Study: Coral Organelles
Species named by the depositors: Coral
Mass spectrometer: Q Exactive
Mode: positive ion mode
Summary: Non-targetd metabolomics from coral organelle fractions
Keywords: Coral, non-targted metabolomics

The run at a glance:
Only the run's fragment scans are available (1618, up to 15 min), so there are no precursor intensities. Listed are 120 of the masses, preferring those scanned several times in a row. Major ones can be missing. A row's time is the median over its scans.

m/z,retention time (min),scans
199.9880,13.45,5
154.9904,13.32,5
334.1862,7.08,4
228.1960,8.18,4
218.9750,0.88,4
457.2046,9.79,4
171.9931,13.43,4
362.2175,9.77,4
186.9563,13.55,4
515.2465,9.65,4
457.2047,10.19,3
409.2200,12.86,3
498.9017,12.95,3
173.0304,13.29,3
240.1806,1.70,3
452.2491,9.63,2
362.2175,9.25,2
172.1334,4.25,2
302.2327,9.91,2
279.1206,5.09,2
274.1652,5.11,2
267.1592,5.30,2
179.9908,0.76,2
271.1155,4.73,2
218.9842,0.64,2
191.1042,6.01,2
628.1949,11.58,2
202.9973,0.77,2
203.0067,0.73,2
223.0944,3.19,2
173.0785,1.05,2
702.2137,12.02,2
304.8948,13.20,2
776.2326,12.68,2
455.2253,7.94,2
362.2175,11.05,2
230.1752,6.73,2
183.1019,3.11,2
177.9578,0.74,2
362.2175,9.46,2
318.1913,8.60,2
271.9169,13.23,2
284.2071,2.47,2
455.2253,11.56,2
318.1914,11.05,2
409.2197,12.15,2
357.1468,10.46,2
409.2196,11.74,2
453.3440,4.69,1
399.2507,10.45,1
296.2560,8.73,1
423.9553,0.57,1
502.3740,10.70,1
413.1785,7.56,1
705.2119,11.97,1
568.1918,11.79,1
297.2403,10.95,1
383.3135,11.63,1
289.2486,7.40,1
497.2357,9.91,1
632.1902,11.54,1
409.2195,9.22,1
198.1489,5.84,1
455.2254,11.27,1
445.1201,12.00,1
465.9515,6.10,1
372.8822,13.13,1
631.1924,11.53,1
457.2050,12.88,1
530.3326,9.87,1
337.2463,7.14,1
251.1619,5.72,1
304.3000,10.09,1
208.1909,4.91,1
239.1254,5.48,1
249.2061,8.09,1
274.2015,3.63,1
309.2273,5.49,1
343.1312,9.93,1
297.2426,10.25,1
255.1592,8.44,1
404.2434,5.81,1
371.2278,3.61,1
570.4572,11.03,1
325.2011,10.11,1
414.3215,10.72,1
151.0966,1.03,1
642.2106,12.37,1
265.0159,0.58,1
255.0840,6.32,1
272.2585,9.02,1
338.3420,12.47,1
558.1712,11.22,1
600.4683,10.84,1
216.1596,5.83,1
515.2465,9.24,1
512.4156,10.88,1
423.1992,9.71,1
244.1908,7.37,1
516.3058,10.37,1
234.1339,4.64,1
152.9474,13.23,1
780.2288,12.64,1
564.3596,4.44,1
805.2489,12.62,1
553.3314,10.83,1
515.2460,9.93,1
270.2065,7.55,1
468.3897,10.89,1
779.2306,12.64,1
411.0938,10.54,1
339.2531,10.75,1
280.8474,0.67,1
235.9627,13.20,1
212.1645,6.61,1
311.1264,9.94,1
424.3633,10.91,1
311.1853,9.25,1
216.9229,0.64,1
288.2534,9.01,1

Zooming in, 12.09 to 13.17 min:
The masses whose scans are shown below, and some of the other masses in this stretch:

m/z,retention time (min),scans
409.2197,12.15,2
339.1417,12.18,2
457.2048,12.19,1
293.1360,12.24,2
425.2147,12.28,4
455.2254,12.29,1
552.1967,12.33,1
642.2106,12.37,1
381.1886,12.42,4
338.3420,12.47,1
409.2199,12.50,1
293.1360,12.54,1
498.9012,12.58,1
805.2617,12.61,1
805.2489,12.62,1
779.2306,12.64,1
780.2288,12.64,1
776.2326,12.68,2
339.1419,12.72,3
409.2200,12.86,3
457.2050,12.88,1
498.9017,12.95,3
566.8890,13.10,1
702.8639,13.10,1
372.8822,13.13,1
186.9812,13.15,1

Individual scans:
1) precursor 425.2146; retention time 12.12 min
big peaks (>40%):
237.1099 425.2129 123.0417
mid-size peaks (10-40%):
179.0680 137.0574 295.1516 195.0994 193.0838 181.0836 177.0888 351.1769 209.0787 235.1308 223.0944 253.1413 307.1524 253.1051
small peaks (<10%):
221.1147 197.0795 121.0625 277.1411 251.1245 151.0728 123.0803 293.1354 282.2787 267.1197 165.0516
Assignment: Ion C20H34NaO8+, likely [M+Na]+ of C20H34O8; structure open.
Assigned peaks: 121.0625: C6H10NaO+; 137.0574: C6H10NaO2+; 151.0728: C7H12NaO2+; 165.0516: C7H10NaO3+; 177.0888: C9H14NaO2+; 179.0680: C8H12NaO3+; 181.0836: C8H14NaO3+; 193.0838: C9H14NaO3+; 195.0994: C9H16NaO3+; 197.0795: C8H14NaO4+; 209.0787: C9H14NaO4+; 221.1147: C11H18NaO3+; 223.0944: C10H16NaO4+; 235.1308: C12H20NaO3+; 237.1099: C11H18NaO4+; 253.1051: C11H18NaO5+; 253.1413: C12H22NaO4+; 267.1197: C12H20NaO5+; 277.1411: C14H22NaO4+; 293.1354: C14H22NaO5+; 295.1516: C14H24NaO5+; 307.1524: C15H24NaO5+; 351.1769: C17H28NaO6+ (C3H6O2 lost); 425.2129: C20H34NaO8+ (precursor)

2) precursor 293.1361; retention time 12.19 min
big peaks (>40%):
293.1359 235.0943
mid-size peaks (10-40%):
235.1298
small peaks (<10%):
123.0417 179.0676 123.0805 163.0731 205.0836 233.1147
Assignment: Ion C14H22NaO5+, likely [M+Na]+ of C14H22O5; structure open.
Assigned peaks: 163.0731: C8H12NaO2+; 179.0676: C8H12NaO3+; 205.0836: C10H14NaO3+ (C4H8O2 lost); 235.0943: C11H16NaO4+ (C3H6O lost); 235.1298: C12H20NaO3+ (C2H2O2 lost); 293.1359: C14H22NaO5+ (precursor)

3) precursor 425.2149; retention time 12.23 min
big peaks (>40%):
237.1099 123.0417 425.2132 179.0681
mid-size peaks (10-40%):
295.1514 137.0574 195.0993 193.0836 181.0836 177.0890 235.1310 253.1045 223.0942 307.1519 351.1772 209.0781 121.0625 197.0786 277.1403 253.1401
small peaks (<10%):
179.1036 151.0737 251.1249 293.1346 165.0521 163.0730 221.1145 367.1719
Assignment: Ion C20H34NaO8+, likely [M+Na]+ of C20H34O8; structure open.
Assigned peaks: 121.0625: C6H10NaO+; 137.0574: C6H10NaO2+; 151.0737: C7H12NaO2+; 163.0730: C8H12NaO2+; 165.0521: C7H10NaO3+; 177.0890: C9H14NaO2+; 179.0681: C8H12NaO3+; 179.1036: C9H16NaO2+; 181.0836: C8H14NaO3+; 193.0836: C9H14NaO3+; 195.0993: C9H16NaO3+; 197.0786: C8H14NaO4+; 209.0781: C9H14NaO4+; 221.1145: C11H18NaO3+; 223.0942: C10H16NaO4+; 235.1310: C12H20NaO3+; 237.1099: C11H18NaO4+; 251.1249: C12H20NaO4+; 253.1045: C11H18NaO5+; 277.1403: C14H22NaO4+; 295.1514: C14H24NaO5+; 307.1519: C15H24NaO5+; 351.1772: C17H28NaO6+ (C3H6O2 lost); 367.1719: C17H28NaO7+ (C3H6O lost); 425.2132: C20H34NaO8+ (precursor)

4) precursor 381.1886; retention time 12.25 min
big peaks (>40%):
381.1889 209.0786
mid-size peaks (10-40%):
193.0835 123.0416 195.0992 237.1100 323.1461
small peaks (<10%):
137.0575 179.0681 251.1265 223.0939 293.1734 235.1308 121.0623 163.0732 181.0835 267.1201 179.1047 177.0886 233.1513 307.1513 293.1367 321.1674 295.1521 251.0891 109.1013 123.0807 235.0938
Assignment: Ion C18H30NaO7+, likely [M+Na]+ of C18H30O7; structure open.
Assigned peaks: 109.1013: C8H13+; 121.0623: C6H10NaO+; 137.0575: C6H10NaO2+; 163.0732: C8H12NaO2+; 177.0886: C9H14NaO2+; 179.0681: C8H12NaO3+; 179.1047: C9H16NaO2+; 181.0835: C8H14NaO3+; 193.0835: C9H14NaO3+; 195.0992: C9H16NaO3+; 209.0786: C9H14NaO4+; 223.0939: C10H16NaO4+; 233.1513: C13H22NaO2+; 235.0938: C11H16NaO4+; 235.1308: C12H20NaO3+; 237.1100: C11H18NaO4+; 251.0891: C11H16NaO5+; 251.1265: C12H20NaO4+; 267.1201: C12H20NaO5+; 293.1367: C14H22NaO5+ (C4H8O2 lost); 293.1734: C15H26NaO4+ (C3H4O3 lost); 295.1521: C14H24NaO5+ (C4H6O2 lost); 307.1513: C15H24NaO5+ (C3H6O2 lost); 321.1674: C16H26NaO5+ (C2H4O2 lost); 323.1461: C15H24NaO6+ (C3H6O lost); 381.1889: C18H30NaO7+ (precursor)

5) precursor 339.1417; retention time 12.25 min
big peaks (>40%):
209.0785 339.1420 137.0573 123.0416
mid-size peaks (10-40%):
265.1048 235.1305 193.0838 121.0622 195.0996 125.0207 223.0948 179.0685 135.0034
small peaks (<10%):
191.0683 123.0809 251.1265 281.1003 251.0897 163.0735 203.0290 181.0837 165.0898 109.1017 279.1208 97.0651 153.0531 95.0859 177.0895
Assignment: Ion C15H24NaO7+, likely [M+Na]+ of C15H24O7; structure open.
Assigned peaks: 95.0859: C7H11+; 97.0651: C6H9O+; 109.1017: C8H13+; 121.0622: C6H10NaO+; 125.0207: C4H6NaO3+; 137.0573: C6H10NaO2+; 153.0531: C6H10NaO3+; 163.0735: C8H12NaO2+; 177.0895: C9H14NaO2+; 179.0685: C8H12NaO3+; 181.0837: C8H14NaO3+; 191.0683: C9H12NaO3+; 193.0838: C9H14NaO3+; 195.0996: C9H16NaO3+; 209.0785: C9H14NaO4+; 223.0948: C10H16NaO4+; 235.1305: C12H20NaO3+; 251.0897: C11H16NaO5+ (C4H8O2 lost); 251.1265: C12H20NaO4+ (C3H4O3 lost); 265.1048: C12H18NaO5+ (C3H6O2 lost); 279.1208: C13H20NaO5+ (C2H4O2 lost); 281.1003: C12H18NaO6+ (C3H6O lost); 339.1420: C15H24NaO7+ (precursor)

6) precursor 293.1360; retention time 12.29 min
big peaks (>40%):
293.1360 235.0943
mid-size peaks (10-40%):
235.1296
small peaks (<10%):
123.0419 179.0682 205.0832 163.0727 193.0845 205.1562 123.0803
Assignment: Ion C14H22NaO5+, likely [M+Na]+ of C14H22O5; structure open.
Assigned peaks: 163.0727: C8H12NaO2+; 179.0682: C8H12NaO3+; 193.0845: C9H14NaO3+; 205.0832: C10H14NaO3+ (C4H8O2 lost); 205.1562: C12H22NaO+ (C2O4 lost); 235.0943: C11H16NaO4+ (C3H6O lost); 293.1360: C14H22NaO5+ (precursor)

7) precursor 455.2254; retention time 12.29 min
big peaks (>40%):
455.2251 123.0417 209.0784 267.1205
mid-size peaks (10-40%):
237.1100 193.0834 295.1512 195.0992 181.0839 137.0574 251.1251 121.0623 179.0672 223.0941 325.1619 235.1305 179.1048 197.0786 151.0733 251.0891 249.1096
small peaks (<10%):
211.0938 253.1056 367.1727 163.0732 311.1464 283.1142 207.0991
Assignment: Ion C21H36NaO9+, likely [M+Na]+ of C21H36O9; structure open.
Assigned peaks: 121.0623: C6H10NaO+; 137.0574: C6H10NaO2+; 151.0733: C7H12NaO2+; 163.0732: C8H12NaO2+; 179.0672: C8H12NaO3+; 179.1048: C9H16NaO2+; 181.0839: C8H14NaO3+; 193.0834: C9H14NaO3+; 195.0992: C9H16NaO3+; 197.0786: C8H14NaO4+; 207.0991: C10H16NaO3+; 209.0784: C9H14NaO4+; 211.0938: C9H16NaO4+; 223.0941: C10H16NaO4+; 235.1305: C12H20NaO3+; 237.1100: C11H18NaO4+; 249.1096: C12H18NaO4+; 251.0891: C11H16NaO5+; 251.1251: C12H20NaO4+; 253.1056: C11H18NaO5+; 267.1205: C12H20NaO5+; 295.1512: C14H24NaO5+; 311.1464: C14H24NaO6+; 325.1619: C15H26NaO6+; 367.1727: C17H28NaO7+ (C4H8O2 lost); 455.2251: C21H36NaO9+ (precursor)

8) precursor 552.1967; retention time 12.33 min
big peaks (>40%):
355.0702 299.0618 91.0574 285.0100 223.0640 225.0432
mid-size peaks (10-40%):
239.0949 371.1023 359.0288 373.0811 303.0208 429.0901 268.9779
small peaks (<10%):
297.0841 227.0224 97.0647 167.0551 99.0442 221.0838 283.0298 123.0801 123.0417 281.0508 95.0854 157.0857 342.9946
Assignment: Likely siloxane background ion.

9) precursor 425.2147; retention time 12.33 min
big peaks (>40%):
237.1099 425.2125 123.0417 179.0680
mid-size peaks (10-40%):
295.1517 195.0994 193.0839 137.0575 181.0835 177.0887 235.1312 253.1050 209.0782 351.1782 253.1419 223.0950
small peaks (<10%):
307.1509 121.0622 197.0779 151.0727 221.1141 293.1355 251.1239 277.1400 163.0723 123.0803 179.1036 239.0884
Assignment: Ion C20H34NaO8+, likely [M+Na]+ of C20H34O8; structure open.
Assigned peaks: 121.0622: C6H10NaO+; 137.0575: C6H10NaO2+; 151.0727: C7H12NaO2+; 163.0723: C8H12NaO2+; 177.0887: C9H14NaO2+; 179.0680: C8H12NaO3+; 179.1036: C9H16NaO2+; 181.0835: C8H14NaO3+; 193.0839: C9H14NaO3+; 195.0994: C9H16NaO3+; 197.0779: C8H14NaO4+; 209.0782: C9H14NaO4+; 221.1141: C11H18NaO3+; 223.0950: C10H16NaO4+; 235.1312: C12H20NaO3+; 237.1099: C11H18NaO4+; 239.0884: C10H16NaO5+; 253.1050: C11H18NaO5+; 253.1419: C12H22NaO4+; 293.1355: C14H22NaO5+; 295.1517: C14H24NaO5+; 307.1509: C15H24NaO5+; 351.1782: C17H28NaO6+ (C3H6O2 lost); 425.2125: C20H34NaO8+ (precursor)

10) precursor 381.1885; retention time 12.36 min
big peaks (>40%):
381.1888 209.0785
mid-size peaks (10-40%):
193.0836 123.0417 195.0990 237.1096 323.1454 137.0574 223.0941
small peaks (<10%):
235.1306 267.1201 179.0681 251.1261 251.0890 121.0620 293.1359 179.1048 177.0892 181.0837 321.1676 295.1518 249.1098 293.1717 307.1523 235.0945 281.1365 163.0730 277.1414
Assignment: Ion C18H30NaO7+, likely [M+Na]+ of C18H30O7; structure open.
Assigned peaks: 121.0620: C6H10NaO+; 137.0574: C6H10NaO2+; 163.0730: C8H12NaO2+; 177.0892: C9H14NaO2+; 179.0681: C8H12NaO3+; 179.1048: C9H16NaO2+; 181.0837: C8H14NaO3+; 193.0836: C9H14NaO3+; 195.0990: C9H16NaO3+; 209.0785: C9H14NaO4+; 223.0941: C10H16NaO4+; 235.0945: C11H16NaO4+; 235.1306: C12H20NaO3+; 237.1096: C11H18NaO4+; 249.1098: C12H18NaO4+; 251.0890: C11H16NaO5+; 251.1261: C12H20NaO4+; 267.1201: C12H20NaO5+; 277.1414: C14H22NaO4+; 281.1365: C13H22NaO5+; 293.1359: C14H22NaO5+ (C4H8O2 lost); 293.1717: C15H26NaO4+ (C3H4O3 lost); 295.1518: C14H24NaO5+ (C4H6O2 lost); 307.1523: C15H24NaO5+ (C3H6O2 lost); 321.1676: C16H26NaO5+ (C2H4O2 lost); 381.1888: C18H30NaO7+ (precursor)

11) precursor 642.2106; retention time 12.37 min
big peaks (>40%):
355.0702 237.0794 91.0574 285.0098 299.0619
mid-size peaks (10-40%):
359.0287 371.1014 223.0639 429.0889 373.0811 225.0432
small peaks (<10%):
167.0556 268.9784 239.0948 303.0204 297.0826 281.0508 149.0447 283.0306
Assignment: Likely siloxane background ion.

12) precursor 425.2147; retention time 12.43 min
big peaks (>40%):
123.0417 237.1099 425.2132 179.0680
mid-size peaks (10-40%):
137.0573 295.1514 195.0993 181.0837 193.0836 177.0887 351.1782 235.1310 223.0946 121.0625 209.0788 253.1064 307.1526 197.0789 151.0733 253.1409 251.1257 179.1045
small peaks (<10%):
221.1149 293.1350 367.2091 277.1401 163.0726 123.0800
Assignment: Ion C20H34NaO8+, likely [M+Na]+ of C20H34O8; structure open.
Assigned peaks: 121.0625: C6H10NaO+; 137.0573: C6H10NaO2+; 151.0733: C7H12NaO2+; 163.0726: C8H12NaO2+; 177.0887: C9H14NaO2+; 179.0680: C8H12NaO3+; 179.1045: C9H16NaO2+; 181.0837: C8H14NaO3+; 193.0836: C9H14NaO3+; 195.0993: C9H16NaO3+; 197.0789: C8H14NaO4+; 209.0788: C9H14NaO4+; 221.1149: C11H18NaO3+; 223.0946: C10H16NaO4+; 235.1310: C12H20NaO3+; 237.1099: C11H18NaO4+; 251.1257: C12H20NaO4+; 253.1064: C13H17O5+; 253.1409: C12H22NaO4+; 295.1514: C14H24NaO5+; 307.1526: C15H24NaO5+; 351.1782: C17H28NaO6+ (C3H6O2 lost); 367.2091: C18H32NaO6+ (C2H2O2 lost); 425.2132: C20H34NaO8+ (precursor)

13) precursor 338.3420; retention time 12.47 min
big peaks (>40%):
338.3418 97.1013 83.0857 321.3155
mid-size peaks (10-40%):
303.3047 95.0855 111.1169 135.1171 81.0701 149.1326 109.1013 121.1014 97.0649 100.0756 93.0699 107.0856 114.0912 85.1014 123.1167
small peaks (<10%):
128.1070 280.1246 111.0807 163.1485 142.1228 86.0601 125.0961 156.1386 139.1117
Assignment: Ion C22H44NO+, likely [M+H]+ of C22H43NO; structure open.
Assigned peaks: 81.0701: C6H9+; 83.0857: C6H11+; 85.1014: C6H13+; 86.0601: C4H8NO+; 93.0699: C7H9+; 95.0855: C7H11+; 97.0649: C6H9O+; 97.1013: C7H13+; 100.0756: C5H10NO+; 107.0856: C8H11+; 109.1013: C8H13+; 111.0807: C7H11O+; 111.1169: C8H15+; 114.0912: C6H12NO+; 121.1014: C9H13+; 123.1167: C9H15+; 125.0961: C8H13O+; 128.1070: C7H14NO+; 135.1171: C10H15+; 139.1117: C9H15O+; 142.1228: C8H16NO+; 149.1326: C11H17+; 156.1386: C9H18NO+; 163.1485: C12H19+; 303.3047: C22H39+ (H2O + NH3 lost); 321.3155: C22H41O+ (NH3 lost); 338.3418: C22H44NO+ (precursor)

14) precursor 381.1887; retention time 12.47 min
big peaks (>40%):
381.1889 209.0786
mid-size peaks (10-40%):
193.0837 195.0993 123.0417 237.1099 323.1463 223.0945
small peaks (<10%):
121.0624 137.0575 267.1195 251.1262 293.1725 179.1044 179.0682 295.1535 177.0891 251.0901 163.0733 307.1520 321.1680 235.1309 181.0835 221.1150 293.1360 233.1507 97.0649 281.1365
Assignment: Ion C18H30NaO7+, likely [M+Na]+ of C18H30O7; structure open.
Assigned peaks: 97.0649: C6H9O+; 121.0624: C6H10NaO+; 137.0575: C6H10NaO2+; 163.0733: C8H12NaO2+; 177.0891: C9H14NaO2+; 179.0682: C8H12NaO3+; 179.1044: C9H16NaO2+; 181.0835: C8H14NaO3+; 193.0837: C9H14NaO3+; 195.0993: C9H16NaO3+; 209.0786: C9H14NaO4+; 221.1150: C11H18NaO3+; 223.0945: C10H16NaO4+; 233.1507: C13H22NaO2+; 235.1309: C12H20NaO3+; 237.1099: C11H18NaO4+; 251.0901: C11H16NaO5+; 251.1262: C12H20NaO4+; 267.1195: C12H20NaO5+; 281.1365: C13H22NaO5+; 293.1360: C14H22NaO5+ (C4H8O2 lost); 293.1725: C15H26NaO4+ (C3H4O3 lost); 295.1535: C16H23O5+; 307.1520: C15H24NaO5+ (C3H6O2 lost); 321.1680: C16H26NaO5+ (C2H4O2 lost); 323.1463: C15H24NaO6+ (C3H6O lost); 381.1889: C18H30NaO7+ (precursor)

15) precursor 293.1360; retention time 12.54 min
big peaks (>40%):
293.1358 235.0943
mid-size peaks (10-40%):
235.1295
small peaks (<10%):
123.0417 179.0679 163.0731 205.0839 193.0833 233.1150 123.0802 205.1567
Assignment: Ion C14H22NaO5+, likely [M+Na]+ of C14H22O5; structure open.
Assigned peaks: 163.0731: C8H12NaO2+; 179.0679: C8H12NaO3+; 193.0833: C9H14NaO3+; 205.0839: C10H14NaO3+ (C4H8O2 lost); 233.1150: C12H18NaO3+ (C2H4O2 lost); 235.0943: C11H16NaO4+ (C3H6O lost); 293.1358: C14H22NaO5+ (precursor)

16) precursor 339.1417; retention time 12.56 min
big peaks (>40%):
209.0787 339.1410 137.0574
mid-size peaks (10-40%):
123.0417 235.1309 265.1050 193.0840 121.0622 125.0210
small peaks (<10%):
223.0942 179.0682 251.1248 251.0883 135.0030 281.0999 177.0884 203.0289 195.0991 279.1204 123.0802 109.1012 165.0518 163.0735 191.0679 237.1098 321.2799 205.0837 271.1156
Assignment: Ion C15H24NaO7+, likely [M+Na]+ of C15H24O7; structure open.
Assigned peaks: 109.1012: C8H13+; 121.0622: C6H10NaO+; 125.0210: C4H6NaO3+; 137.0574: C6H10NaO2+; 163.0735: C8H12NaO2+; 165.0518: C7H10NaO3+; 177.0884: C9H14NaO2+; 179.0682: C8H12NaO3+; 191.0679: C9H12NaO3+; 193.0840: C9H14NaO3+; 195.0991: C9H16NaO3+; 205.0837: C10H14NaO3+; 209.0787: C9H14NaO4+; 223.0942: C10H16NaO4+; 235.1309: C12H20NaO3+; 237.1098: C11H18NaO4+; 251.0883: C11H16NaO5+ (C4H8O2 lost); 251.1248: C12H20NaO4+ (C3H4O3 lost); 265.1050: C12H18NaO5+ (C3H6O2 lost); 271.1156: C11H20NaO6+ (C4H4O lost); 279.1204: C13H20NaO5+ (C2H4O2 lost); 281.0999: C12H18NaO6+ (C3H6O lost); 339.1410: C15H24NaO7+ (precursor)

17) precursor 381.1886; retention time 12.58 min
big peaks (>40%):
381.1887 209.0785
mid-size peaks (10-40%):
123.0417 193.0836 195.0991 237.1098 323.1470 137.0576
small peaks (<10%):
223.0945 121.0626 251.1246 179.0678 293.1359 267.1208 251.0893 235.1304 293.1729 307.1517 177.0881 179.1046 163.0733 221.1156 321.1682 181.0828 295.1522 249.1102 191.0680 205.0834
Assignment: Ion C18H30NaO7+, likely [M+Na]+ of C18H30O7; structure open.
Assigned peaks: 121.0626: C6H10NaO+; 137.0576: C6H10NaO2+; 163.0733: C8H12NaO2+; 177.0881: C9H14NaO2+; 179.0678: C8H12NaO3+; 179.1046: C9H16NaO2+; 181.0828: C8H14NaO3+; 191.0680: C9H12NaO3+; 193.0836: C9H14NaO3+; 195.0991: C9H16NaO3+; 205.0834: C10H14NaO3+; 209.0785: C9H14NaO4+; 221.1156: C11H18NaO3+; 223.0945: C10H16NaO4+; 235.1304: C12H20NaO3+; 237.1098: C11H18NaO4+; 249.1102: C12H18NaO4+; 251.0893: C11H16NaO5+; 251.1246: C12H20NaO4+; 267.1208: C12H20NaO5+; 293.1359: C14H22NaO5+ (C4H8O2 lost); 293.1729: C15H26NaO4+ (C3H4O3 lost); 295.1522: C14H24NaO5+ (C4H6O2 lost); 307.1517: C15H24NaO5+ (C3H6O2 lost); 321.1682: C16H26NaO5+ (C2H4O2 lost); 323.1470: C15H24NaO6+ (C3H6O lost); 381.1887: C18H30NaO7+ (precursor)

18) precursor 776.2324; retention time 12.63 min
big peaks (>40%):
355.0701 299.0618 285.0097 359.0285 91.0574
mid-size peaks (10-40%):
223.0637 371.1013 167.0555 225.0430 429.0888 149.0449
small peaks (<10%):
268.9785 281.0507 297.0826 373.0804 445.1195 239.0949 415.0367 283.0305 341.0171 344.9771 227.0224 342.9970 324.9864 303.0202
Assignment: Likely siloxane background ion.

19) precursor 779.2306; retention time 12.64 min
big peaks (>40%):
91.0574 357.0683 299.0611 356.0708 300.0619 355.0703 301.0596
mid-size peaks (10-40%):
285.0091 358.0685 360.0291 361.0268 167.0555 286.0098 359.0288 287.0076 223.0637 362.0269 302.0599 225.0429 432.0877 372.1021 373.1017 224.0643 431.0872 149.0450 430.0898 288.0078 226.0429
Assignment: Small ions: 149.0450 C5H9O5+.

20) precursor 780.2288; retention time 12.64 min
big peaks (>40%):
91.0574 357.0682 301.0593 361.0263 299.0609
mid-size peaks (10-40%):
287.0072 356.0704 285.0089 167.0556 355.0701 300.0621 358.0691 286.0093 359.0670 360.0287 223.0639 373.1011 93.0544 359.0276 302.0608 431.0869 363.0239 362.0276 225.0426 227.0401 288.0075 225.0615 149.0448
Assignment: Small ions: 149.0448 C5H9O5+, 93.0544 C3H9O3+.

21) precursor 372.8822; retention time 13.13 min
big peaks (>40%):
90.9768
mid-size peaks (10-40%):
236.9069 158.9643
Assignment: Likely inorganic or metal-containing ion.

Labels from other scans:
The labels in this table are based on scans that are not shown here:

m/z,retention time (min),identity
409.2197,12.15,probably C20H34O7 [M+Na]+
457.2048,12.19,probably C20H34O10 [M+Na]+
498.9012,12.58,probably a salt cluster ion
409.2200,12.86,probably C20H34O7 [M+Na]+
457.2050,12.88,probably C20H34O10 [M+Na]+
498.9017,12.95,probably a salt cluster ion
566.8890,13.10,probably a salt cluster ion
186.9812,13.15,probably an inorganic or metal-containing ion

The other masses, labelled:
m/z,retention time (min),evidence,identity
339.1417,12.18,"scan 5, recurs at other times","probably C15H24O7 [M+Na]+ (perhaps background, or a peak's tail)"
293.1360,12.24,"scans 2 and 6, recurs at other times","probably C14H22O5 [M+Na]+ (perhaps background, or a peak's tail)"
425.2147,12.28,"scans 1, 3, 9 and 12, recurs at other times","probably C20H34O8 [M+Na]+ (perhaps background, or a peak's tail)"
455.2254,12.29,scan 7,probably C21H36O9 [M+Na]+
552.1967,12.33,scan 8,probably a siloxane background ion
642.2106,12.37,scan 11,probably a siloxane background ion
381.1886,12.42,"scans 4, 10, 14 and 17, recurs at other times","probably C18H30O7 [M+Na]+ (perhaps background, or a peak's tail)"
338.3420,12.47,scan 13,probably C22H43NO [M+H]+
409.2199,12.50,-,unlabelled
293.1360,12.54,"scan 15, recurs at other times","probably C14H22O5 [M+Na]+ (perhaps background, or a peak's tail)"
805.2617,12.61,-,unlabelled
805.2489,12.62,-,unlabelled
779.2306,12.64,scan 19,unlabelled
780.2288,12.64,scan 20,unlabelled
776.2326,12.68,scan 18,probably a siloxane background ion
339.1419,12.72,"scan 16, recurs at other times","probably C15H24O7 [M+Na]+ (perhaps background, or a peak's tail)"
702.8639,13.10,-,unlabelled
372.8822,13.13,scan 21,probably an inorganic or metal-containing ion